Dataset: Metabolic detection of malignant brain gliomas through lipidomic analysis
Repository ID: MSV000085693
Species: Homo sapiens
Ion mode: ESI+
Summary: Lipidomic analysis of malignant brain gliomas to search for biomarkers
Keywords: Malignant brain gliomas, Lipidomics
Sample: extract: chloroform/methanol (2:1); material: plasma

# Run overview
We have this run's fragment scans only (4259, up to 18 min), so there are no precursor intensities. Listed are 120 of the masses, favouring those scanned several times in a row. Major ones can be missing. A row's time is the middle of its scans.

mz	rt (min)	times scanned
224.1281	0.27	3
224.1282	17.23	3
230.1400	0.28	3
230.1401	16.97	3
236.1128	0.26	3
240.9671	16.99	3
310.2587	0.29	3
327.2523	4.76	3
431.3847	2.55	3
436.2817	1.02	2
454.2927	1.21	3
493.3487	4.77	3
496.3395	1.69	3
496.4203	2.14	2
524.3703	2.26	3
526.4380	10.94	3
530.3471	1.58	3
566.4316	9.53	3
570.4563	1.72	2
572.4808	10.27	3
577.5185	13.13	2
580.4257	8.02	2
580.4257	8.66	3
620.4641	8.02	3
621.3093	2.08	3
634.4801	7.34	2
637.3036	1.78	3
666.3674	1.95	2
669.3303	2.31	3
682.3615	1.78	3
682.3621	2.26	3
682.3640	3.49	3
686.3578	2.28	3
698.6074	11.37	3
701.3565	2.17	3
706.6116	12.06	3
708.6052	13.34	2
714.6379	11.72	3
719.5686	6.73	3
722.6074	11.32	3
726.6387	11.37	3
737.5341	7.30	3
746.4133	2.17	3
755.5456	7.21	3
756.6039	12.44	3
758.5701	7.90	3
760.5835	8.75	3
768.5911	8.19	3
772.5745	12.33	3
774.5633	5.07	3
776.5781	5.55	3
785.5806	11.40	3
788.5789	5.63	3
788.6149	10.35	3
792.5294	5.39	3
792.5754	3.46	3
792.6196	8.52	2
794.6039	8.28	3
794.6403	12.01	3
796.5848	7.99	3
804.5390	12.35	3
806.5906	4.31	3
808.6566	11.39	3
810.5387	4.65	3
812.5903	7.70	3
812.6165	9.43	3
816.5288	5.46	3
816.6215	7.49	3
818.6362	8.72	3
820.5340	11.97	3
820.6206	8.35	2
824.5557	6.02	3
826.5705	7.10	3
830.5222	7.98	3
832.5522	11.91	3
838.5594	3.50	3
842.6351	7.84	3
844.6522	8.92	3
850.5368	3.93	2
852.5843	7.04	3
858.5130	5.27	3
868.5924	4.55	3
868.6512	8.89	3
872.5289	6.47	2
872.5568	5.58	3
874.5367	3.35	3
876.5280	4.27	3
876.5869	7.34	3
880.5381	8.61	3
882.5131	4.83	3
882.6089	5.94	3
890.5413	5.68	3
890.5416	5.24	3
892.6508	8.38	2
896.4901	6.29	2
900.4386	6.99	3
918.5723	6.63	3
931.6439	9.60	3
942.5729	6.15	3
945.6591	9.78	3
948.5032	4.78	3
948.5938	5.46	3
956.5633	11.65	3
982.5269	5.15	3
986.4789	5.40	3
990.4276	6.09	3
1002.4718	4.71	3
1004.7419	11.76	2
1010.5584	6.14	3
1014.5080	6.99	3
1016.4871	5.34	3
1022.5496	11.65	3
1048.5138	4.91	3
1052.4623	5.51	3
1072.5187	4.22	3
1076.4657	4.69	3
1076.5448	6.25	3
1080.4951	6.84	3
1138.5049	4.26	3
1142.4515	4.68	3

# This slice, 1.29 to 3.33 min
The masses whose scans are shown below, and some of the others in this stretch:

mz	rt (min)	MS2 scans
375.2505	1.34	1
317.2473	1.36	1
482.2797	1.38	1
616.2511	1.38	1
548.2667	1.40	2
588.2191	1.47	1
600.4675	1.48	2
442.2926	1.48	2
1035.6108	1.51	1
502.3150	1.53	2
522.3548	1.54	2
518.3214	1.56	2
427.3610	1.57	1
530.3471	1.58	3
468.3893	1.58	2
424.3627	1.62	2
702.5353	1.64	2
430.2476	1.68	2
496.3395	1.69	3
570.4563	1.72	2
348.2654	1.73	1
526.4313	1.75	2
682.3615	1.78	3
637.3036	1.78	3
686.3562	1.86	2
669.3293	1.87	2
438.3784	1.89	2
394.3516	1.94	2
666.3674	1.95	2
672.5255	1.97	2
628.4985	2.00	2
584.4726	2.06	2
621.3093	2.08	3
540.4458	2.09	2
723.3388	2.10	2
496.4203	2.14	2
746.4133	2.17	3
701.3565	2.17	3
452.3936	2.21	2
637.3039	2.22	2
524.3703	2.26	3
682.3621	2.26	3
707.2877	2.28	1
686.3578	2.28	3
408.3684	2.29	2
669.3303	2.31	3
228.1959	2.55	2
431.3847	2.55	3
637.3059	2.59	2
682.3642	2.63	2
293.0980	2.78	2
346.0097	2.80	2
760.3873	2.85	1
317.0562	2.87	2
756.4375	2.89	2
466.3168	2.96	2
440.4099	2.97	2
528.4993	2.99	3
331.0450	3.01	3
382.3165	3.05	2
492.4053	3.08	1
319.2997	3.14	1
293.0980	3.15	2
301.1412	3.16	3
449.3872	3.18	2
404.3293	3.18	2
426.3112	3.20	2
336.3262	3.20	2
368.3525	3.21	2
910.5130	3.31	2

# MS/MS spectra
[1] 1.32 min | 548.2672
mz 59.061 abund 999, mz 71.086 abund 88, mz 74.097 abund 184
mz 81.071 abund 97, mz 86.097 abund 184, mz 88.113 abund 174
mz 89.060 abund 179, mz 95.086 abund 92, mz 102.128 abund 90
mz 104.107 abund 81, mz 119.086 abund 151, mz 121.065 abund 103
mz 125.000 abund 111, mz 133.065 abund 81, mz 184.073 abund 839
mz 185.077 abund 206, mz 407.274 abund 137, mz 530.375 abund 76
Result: Fragments with one fitting formula: 119.086 C9H11+, 104.107 C5H14NO+, 102.128 C6H16N+, 95.086 C7H11+, 89.060 C4H9O2+, 88.113 C5H14N+, 86.097 C5H12N+, 81.071 C6H9+, 74.097 C4H12N+, 71.086 C5H11+, 59.061 C2H7N2+. Commonly read as 89.060 (polyethylene glycol unit), though other structures fit.

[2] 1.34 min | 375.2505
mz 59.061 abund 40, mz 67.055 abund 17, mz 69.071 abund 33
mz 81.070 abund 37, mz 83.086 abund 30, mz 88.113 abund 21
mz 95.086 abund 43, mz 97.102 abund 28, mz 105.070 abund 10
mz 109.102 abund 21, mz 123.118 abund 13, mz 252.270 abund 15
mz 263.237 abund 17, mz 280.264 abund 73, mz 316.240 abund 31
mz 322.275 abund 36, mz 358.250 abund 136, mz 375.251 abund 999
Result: Likely formula C21H36O4 ([M+Na]+, ion C21H36NaO4+). (p = 0.76).
Peak assignments:
67.055: C5H7+
69.071: C5H9+
81.070: C6H9+
83.086: C6H11+
95.086: C7H11+
97.102: C7H13+
105.070: C8H9+
109.102: C8H13+
123.118: C9H15+
375.251: precursor

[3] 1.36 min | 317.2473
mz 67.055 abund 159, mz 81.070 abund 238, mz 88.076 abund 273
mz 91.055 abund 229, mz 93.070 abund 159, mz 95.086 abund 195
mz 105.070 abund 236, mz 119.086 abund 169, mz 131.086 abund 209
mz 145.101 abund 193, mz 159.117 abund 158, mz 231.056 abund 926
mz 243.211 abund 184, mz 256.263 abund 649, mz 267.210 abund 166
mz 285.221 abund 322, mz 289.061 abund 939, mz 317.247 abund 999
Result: Mass differences fit CH4O to 285.221. Fragments with one fitting formula: 159.117 C12H15+, 131.086 C10H11+, 119.086 C9H11+, 105.070 C8H9+, 95.086 C7H11+, 93.070 C7H9+, 91.055 C7H7+, 88.076 C4H10NO+, 81.070 C6H9+, 67.055 C5H7+. Commonly read as 91.055 (benzyl or tropylium), though other structures fit.

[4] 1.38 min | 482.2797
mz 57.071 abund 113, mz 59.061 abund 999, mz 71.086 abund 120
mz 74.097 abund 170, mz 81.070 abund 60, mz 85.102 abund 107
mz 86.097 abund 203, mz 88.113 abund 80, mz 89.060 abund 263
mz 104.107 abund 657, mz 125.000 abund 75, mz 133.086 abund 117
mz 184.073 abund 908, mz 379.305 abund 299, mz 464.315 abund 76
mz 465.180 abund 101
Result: Fragments with one fitting formula: 104.107 C5H14NO+, 89.060 C4H9O2+, 88.113 C5H14N+, 86.097 C5H12N+, 85.102 C6H13+, 81.070 C6H9+, 74.097 C4H12N+, 71.086 C5H11+, 59.061 C2H7N2+, 57.071 C4H9+. Commonly read as 104.107 (choline), 89.060 (polyethylene glycol unit), though other structures fit.

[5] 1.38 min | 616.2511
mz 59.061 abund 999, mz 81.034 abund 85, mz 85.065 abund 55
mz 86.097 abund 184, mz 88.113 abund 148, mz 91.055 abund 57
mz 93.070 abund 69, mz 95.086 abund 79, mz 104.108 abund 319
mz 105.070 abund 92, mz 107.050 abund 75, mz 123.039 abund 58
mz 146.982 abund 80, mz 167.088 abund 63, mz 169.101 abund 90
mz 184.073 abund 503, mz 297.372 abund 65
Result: Fragments with one fitting formula: 105.070 C8H9+, 104.108 C5H14NO+, 95.086 C7H11+, 93.070 C7H9+, 91.055 C7H7+, 88.113 C5H14N+, 86.097 C5H12N+, 59.061 C2H7N2+. Commonly read as 104.108 (choline), though other structures fit.

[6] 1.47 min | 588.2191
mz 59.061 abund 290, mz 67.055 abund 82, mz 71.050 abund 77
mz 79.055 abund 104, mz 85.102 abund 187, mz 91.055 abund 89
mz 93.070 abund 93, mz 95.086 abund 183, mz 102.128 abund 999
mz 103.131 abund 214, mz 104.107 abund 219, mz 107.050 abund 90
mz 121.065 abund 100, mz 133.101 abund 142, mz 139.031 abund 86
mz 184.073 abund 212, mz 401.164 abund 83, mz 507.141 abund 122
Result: Fragments with one fitting formula: 133.101 C10H13+, 104.107 C5H14NO+, 102.128 C6H16N+, 95.086 C7H11+, 93.070 C7H9+, 91.055 C7H7+, 85.102 C6H13+, 79.055 C6H7+, 67.055 C5H7+, 59.061 C2H7N2+. Commonly read as 104.107 (choline), though other structures fit.

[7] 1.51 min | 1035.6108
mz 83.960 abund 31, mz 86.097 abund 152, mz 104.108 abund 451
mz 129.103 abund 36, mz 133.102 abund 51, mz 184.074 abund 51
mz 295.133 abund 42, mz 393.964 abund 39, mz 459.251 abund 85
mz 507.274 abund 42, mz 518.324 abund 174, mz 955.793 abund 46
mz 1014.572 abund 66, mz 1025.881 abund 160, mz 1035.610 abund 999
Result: Fragments with one fitting formula: 133.102 C10H13+, 104.108 C5H14NO+, 86.097 C5H12N+. Commonly read as 104.108 (choline), though other structures fit.

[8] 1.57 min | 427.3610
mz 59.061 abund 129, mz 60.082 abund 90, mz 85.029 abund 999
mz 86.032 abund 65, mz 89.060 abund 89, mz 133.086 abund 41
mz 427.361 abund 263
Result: Tentative composition C25H48NO4+. The selected precursor is its M+1 isotope peak. (p = 0.56)

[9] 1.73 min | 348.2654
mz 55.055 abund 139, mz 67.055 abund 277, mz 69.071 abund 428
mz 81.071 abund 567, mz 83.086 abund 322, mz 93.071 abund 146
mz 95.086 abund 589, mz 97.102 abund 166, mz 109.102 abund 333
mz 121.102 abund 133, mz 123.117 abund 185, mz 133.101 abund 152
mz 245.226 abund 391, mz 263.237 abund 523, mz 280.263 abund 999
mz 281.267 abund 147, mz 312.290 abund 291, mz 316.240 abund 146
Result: Mass differences fit CH4O to 316.240, HCl to 312.290. Fragments with one fitting formula: 133.101 C10H13+, 123.117 C9H15+, 121.102 C9H13+, 109.102 C8H13+, 97.102 C7H13+, 95.086 C7H11+, 93.071 C7H9+, 83.086 C6H11+, 81.071 C6H9+, 69.071 C5H9+, 67.055 C5H7+, 55.055 C4H7+. Tentative formulas, best first: C20H34N3O2+, score 0.10.

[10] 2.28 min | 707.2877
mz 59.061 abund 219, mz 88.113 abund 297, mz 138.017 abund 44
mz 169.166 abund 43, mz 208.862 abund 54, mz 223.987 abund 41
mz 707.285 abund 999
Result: Tentative composition C34H54KO9P2+. Another ion of the same compound would help confirm this.

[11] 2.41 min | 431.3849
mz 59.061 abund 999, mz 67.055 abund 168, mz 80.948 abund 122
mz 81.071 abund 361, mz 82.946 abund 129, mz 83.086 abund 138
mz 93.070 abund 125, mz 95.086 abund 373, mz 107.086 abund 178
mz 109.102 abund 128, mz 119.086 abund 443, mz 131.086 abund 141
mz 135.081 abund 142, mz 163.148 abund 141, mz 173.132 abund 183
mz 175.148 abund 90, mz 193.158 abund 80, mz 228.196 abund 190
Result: Fragments with one fitting formula: 131.086 C10H11+, 119.086 C9H11+, 109.102 C8H13+, 107.086 C8H11+, 95.086 C7H11+, 93.070 C7H9+, 83.086 C6H11+, 81.071 C6H9+, 67.055 C5H7+, 59.061 C2H7N2+. Tentative formulas, best first: C24H51N2O4+, score 0.28.

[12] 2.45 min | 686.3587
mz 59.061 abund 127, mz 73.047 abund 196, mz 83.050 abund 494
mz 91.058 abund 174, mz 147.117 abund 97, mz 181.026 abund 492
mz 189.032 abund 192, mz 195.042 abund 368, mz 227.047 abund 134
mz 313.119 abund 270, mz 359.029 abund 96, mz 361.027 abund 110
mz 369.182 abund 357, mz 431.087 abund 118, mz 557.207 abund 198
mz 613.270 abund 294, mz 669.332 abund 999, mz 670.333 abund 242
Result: Tentative composition C34H58NO9P2+. (p = 0.67).
Peak assignments:
83.050: C5H7O+
147.117: C11H15+
181.026: C5H10O5P+
189.032: C7H10O4P+
195.042: C6H12O5P+
227.047: C10H12O4P+
313.119: C15H22O5P+
369.182: C19H30O5P+
557.207: C26H39O9P2+
613.270: C30H47O9P2+ (C4H11N lost)
669.332: C34H55O9P2+ (NH3 lost)

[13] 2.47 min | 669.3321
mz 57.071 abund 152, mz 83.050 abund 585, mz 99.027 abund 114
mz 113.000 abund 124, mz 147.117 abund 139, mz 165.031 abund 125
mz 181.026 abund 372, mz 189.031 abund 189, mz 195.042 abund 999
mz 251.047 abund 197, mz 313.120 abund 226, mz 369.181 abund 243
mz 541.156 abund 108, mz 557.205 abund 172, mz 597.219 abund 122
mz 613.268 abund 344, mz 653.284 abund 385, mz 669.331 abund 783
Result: Likely formula C34H54O9P2 ([M+H]+, ion C34H55O9P2+). A better scan would help confirm this. (p = 0.77).
Peak assignments:
57.071: C4H9+
83.050: C5H7O+
113.000: CH6O4P+
147.117: C11H15+
165.031: C5H10O4P+
181.026: C5H10O5P+
189.031: C7H10O4P+
195.042: C6H12O5P+
313.120: C15H22O5P+
369.181: C19H30O5P+
557.205: C26H39O9P2+
613.268: C30H47O9P2+ (C4H8 lost)
669.331: precursor
Possible structures for C34H54O9P2 [M+H]+ (probability):
14% COP(=O)(OCC1(CO)COP(=O)(Oc2ccc(C(C)(C)C)cc2C(C)(C)C)OC1)Oc1ccc(C(C)(C)C)cc1C(C)(C)C (in silico)
86% not listed

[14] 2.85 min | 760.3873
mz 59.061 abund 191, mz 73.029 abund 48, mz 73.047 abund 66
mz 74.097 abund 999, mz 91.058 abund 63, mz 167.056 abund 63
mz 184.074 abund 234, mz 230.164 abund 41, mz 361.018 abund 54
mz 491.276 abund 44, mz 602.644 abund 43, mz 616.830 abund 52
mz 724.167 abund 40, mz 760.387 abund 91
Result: Fragments with one fitting formula: 74.097 C4H12N+, 59.061 C2H7N2+.

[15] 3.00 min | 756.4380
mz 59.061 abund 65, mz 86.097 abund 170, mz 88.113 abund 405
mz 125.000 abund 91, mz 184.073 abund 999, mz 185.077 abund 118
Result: Fragments with one fitting formula: 88.113 C5H14N+, 86.097 C5H12N+, 59.061 C2H7N2+.

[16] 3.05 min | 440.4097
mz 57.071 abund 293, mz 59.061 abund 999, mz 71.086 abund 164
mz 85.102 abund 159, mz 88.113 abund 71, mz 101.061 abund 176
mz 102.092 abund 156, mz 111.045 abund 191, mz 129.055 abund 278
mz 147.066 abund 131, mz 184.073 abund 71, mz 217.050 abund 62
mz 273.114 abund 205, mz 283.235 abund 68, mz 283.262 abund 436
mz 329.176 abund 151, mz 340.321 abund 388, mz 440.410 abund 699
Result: Likely formula C27H53NO3 ([M+H]+, ion C27H54NO3+). A better scan would help confirm this. (p = 0.82).
Peak assignments:
57.071: C4H9+
71.086: C5H11+
85.102: C6H13+
88.113: C5H14N+
101.061: C5H9O2+
102.092: C5H12NO+
111.045: C6H7O2+
129.055: C6H9O3+
283.262: C18H35O2+
340.321: C21H42NO2+
440.410: precursor
Possible structures for C27H53NO3 [M+H]+ (probability):
16% CCCCCCCCCCCCCCCC(=O)OCCN1C(C)(C)CC(O)CC1(C)C (in silico)
84% not listed

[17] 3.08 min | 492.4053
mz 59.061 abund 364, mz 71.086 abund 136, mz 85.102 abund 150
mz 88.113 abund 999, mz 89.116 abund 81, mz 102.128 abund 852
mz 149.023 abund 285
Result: Tentative composition C30H54NO4+. (p = 0.60).
Peak assignments:
71.086: C5H11+
85.102: C6H13+
149.023: C8H5O3+

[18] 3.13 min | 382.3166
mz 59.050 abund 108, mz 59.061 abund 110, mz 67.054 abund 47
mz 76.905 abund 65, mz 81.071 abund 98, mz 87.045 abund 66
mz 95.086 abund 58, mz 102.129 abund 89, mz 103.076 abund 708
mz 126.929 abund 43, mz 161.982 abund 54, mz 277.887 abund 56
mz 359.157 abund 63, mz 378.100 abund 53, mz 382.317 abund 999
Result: Fragments with one fitting formula: 102.129 C6H16N+, 95.086 C7H11+, 87.045 C4H7O2+, 81.071 C6H9+, 67.054 C5H7+, 59.061 C2H7N2+, 59.050 C3H7O+. Tentative formulas, best first: C20H40N5O2+, score 0.15.

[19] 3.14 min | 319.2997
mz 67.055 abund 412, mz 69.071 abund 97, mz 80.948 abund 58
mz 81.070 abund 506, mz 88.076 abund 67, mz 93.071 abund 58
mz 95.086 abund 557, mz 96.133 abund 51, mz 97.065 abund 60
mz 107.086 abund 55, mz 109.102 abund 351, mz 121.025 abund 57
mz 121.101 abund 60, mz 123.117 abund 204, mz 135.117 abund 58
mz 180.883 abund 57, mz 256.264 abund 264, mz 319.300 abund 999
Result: Likely formula C22H38O ([M+H]+, ion C22H39O+). (p = 0.79).
Peak assignments:
67.055: C5H7+
69.071: C5H9+
81.070: C6H9+
93.071: C7H9+
95.086: C7H11+
97.065: C6H9O+
107.086: C8H11+
109.102: C8H13+
121.101: C9H13+
123.117: C9H15+
135.117: C10H15+
319.300: precursor
Possible structures for C22H38O [M+H]+ (probability):
22% docosa-13,16,19-trienal, CCC=CCC=CCC=CCCCCCCCCCCCC=O
78% not listed

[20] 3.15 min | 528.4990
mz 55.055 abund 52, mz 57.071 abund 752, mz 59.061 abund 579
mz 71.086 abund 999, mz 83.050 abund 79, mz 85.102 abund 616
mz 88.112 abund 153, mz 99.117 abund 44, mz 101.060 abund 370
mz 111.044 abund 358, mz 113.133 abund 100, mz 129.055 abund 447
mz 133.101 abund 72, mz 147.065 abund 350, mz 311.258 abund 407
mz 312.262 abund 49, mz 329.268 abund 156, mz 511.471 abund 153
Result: Likely formula C32H62O4 ([M+NH4]+, ion C32H66NO4+). (p = 0.90). Likely class: Fatty Acyls.
Peak assignments:
55.055: C4H7+
57.071: C4H9+
71.086: C5H11+
83.050: C5H7O+
85.102: C6H13+
99.117: C7H15+
101.060: C5H9O2+
111.044: C6H7O2+
113.133: C8H17+
129.055: C6H9O3+
133.101: C10H13+
147.065: C6H11O4+
329.268: C19H37O4+
511.471: C32H63O4+ (NH3 lost)
Possible structures for C32H62O4 [M+NH4]+ (probability):
16% bis(11-methyldodecyl) hexanedioate, CC(C)CCCCCCCCCCOC(=O)CCCCC(=O)OCCCCCCCCCCC(C)C
12% ditridecyl hexanedioate, CCCCCCCCCCCCCOC(=O)CCCCC(=O)OCCCCCCCCCCCCC
72% not listed

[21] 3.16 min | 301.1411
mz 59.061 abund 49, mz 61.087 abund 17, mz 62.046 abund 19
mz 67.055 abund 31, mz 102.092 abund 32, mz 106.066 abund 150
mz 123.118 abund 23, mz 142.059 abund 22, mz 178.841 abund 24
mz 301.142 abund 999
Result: Fragments with one fitting formula: 123.118 C9H15+, 106.066 C7H8N+, 67.055 C5H7+, 59.061 C2H7N2+. Tentative formulas, best first: C14H17N6O2+, score 0.08.

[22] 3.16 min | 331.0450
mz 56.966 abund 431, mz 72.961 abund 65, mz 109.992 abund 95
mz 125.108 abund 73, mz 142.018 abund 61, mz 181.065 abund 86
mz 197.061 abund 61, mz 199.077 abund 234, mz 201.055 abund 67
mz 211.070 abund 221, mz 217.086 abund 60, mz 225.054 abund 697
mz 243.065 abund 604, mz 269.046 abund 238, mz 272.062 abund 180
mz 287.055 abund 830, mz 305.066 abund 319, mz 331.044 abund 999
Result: Mass differences fit CO2 to 287.055. Fragments with one fitting formula: 125.108 C7H13N2+.

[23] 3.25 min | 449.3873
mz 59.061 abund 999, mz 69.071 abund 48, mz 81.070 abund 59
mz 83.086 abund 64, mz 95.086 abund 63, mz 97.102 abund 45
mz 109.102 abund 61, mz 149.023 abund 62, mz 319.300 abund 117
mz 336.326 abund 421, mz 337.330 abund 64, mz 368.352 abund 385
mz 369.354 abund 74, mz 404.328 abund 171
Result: Fragments with one fitting formula: 109.102 C8H13+, 95.086 C7H11+, 83.086 C6H11+, 81.070 C6H9+, 59.061 C2H7N2+.

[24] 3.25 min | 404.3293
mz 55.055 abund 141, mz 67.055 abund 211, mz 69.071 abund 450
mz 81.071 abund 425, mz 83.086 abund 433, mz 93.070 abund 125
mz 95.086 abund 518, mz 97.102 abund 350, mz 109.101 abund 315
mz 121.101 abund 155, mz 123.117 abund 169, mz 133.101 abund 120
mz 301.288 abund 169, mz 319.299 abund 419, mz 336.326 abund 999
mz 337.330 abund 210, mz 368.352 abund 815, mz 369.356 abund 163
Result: Tentative composition C23H47ClNO2+. (p = 0.52).
Peak assignments:
55.055: C4H7+
67.055: C5H7+
69.071: C5H9+
81.071: C6H9+
83.086: C6H11+
93.070: C7H9+
95.086: C7H11+
97.102: C7H13+
109.101: C8H13+
121.101: C9H13+
123.117: C9H15+
133.101: C10H13+
336.326: C22H42NO+
368.352: C23H46NO2+ (HCl lost)

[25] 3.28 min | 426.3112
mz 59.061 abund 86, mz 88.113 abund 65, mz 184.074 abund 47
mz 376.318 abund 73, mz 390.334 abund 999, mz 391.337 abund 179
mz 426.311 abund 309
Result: Mass differences fit HCl to 390.334. Fragments with one fitting formula: 88.113 C5H14N+, 59.061 C2H7N2+.

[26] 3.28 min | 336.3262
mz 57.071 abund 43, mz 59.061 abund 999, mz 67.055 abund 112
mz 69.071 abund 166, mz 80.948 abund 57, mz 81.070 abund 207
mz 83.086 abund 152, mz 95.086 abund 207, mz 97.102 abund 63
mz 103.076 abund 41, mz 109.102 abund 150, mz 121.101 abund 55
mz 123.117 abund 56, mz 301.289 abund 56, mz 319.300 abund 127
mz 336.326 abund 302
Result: Elutes with scan 19, and the two masses fit one molecule, C22H38O, as [M+H]+ there and [M+NH4]+ here. The ion is then C22H42NO+.
Peak assignments:
57.071: C4H9+
67.055: C5H7+
69.071: C5H9+
81.070: C6H9+
83.086: C6H11+
95.086: C7H11+
97.102: C7H13+
109.102: C8H13+
121.101: C9H13+
123.117: C9H15+
301.289: C22H37+ (H2O + NH3 lost)
319.300: C22H39O+ (NH3 lost)
336.326: precursor

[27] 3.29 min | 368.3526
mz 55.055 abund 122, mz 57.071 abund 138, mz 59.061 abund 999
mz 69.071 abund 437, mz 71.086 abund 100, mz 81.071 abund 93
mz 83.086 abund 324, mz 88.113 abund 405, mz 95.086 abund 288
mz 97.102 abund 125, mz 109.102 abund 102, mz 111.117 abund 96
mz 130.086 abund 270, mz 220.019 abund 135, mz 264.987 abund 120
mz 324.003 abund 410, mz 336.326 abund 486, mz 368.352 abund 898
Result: Likely formula C23H45NO2 ([M+H]+, ion C23H46NO2+). A better scan would help confirm this. (p = 0.86).
Peak assignments:
55.055: C4H7+
57.071: C4H9+
69.071: C5H9+
71.086: C5H11+
81.071: C6H9+
83.086: C6H11+
88.113: C5H14N+
95.086: C7H11+
97.102: C7H13+
109.102: C8H13+
111.117: C8H15+
130.086: C6H12NO2+
336.326: C22H42NO+ (CH4O lost)
368.352: precursor

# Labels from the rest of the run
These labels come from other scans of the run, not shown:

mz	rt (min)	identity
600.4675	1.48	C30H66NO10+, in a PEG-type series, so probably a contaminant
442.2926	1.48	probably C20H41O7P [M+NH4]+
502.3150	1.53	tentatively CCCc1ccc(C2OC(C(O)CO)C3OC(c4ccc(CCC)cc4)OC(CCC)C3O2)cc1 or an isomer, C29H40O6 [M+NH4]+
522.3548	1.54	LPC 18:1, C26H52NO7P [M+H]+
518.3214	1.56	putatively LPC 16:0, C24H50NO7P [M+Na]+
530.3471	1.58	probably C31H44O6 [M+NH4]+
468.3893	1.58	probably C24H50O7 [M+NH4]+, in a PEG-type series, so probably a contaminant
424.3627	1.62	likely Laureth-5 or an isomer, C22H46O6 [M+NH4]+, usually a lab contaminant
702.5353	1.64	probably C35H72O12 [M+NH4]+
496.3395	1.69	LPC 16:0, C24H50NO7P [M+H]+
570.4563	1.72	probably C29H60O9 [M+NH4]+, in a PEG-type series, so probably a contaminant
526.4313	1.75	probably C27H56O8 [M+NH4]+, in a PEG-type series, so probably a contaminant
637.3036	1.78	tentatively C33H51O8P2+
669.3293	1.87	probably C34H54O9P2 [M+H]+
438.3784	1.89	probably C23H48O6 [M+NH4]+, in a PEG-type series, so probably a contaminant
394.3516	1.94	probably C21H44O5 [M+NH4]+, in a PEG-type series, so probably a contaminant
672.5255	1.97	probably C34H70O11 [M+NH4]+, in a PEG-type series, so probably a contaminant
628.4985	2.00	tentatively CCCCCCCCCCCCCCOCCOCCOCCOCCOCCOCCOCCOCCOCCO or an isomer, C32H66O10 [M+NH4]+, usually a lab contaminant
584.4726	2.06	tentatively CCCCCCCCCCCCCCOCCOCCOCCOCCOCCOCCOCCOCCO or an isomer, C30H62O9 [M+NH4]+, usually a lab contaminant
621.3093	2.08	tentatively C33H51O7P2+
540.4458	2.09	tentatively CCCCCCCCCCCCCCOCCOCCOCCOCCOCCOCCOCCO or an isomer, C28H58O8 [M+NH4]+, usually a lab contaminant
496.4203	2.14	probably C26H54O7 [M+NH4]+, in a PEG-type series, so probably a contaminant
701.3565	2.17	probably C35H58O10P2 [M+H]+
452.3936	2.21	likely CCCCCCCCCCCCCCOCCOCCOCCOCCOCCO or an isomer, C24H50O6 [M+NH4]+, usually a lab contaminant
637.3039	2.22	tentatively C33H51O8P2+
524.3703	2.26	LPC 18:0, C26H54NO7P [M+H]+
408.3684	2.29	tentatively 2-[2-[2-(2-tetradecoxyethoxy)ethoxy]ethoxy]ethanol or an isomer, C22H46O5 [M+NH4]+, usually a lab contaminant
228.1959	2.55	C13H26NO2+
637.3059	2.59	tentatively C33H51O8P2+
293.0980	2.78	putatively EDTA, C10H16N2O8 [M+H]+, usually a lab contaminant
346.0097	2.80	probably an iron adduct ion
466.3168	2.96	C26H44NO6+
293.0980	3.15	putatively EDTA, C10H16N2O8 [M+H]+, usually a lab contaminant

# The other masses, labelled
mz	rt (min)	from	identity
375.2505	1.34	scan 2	probably C21H36O4 [M+Na]+
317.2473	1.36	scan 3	unknown
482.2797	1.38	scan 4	unknown
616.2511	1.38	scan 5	unknown
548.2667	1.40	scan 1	unknown
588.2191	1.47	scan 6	unknown
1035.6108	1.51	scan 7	unknown
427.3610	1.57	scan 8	perhaps an isotope peak of C25H48NO4+
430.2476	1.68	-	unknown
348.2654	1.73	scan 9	unknown
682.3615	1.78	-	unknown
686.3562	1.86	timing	probably [M+NH4]+ of the molecule that gives 669.3293 (C34H54O9P2)
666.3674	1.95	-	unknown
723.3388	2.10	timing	probably [M+Na]+ of the molecule that gives 701.3565 (C35H58O10P2)
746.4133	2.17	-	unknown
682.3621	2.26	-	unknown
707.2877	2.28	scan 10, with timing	probably [M+K]+ of the molecule that gives 669.3303 (C34H54O9P2)
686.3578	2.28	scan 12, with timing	probably [M+NH4]+ of the molecule that gives 669.3303 (C34H54O9P2)
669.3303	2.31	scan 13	probably C34H54O9P2 [M+H]+
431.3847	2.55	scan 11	unknown
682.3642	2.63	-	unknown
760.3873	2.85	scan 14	unknown
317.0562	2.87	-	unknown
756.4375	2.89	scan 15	unknown
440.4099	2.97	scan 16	probably C27H53NO3 [M+H]+
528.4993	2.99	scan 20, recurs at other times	probably C32H62O4 [M+NH4]+ (perhaps background, or a peak's tail)
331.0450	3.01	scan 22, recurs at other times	unknown (perhaps background, or a peak's tail)
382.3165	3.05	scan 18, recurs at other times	unknown (perhaps background, or a peak's tail)
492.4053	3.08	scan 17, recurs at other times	tentatively C30H54NO4+ (perhaps background, or a peak's tail)
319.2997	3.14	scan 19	probably C22H38O [M+H]+
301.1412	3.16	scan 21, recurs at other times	unknown (perhaps background, or a peak's tail)
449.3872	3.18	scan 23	unknown
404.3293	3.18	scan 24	tentatively C23H47ClNO2+
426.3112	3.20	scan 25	unknown
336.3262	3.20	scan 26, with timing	probably [M+NH4]+ of the molecule that gives 319.2997 (C22H38O)
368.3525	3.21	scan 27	probably C23H45NO2 [M+H]+
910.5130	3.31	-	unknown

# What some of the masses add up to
- At 1.87 min, 2 masses probably come from one molecule, C34H54O9P2: 669.3293 [M+H]+ and 686.3562 [M+NH4]+.
- At 2.17 min, 2 masses probably come from one molecule, C35H58O10P2: 701.3565 [M+H]+ and 723.3388 [M+Na]+.
- At 2.31 min, 3 masses probably come from one molecule, C34H54O9P2: 669.3303 [M+H]+, 686.3578 [M+NH4]+ and 707.2877 [M+K]+.
- At 3.14 min, 2 masses probably come from one molecule, C22H38O: 319.2997 [M+H]+ and 336.3262 [M+NH4]+.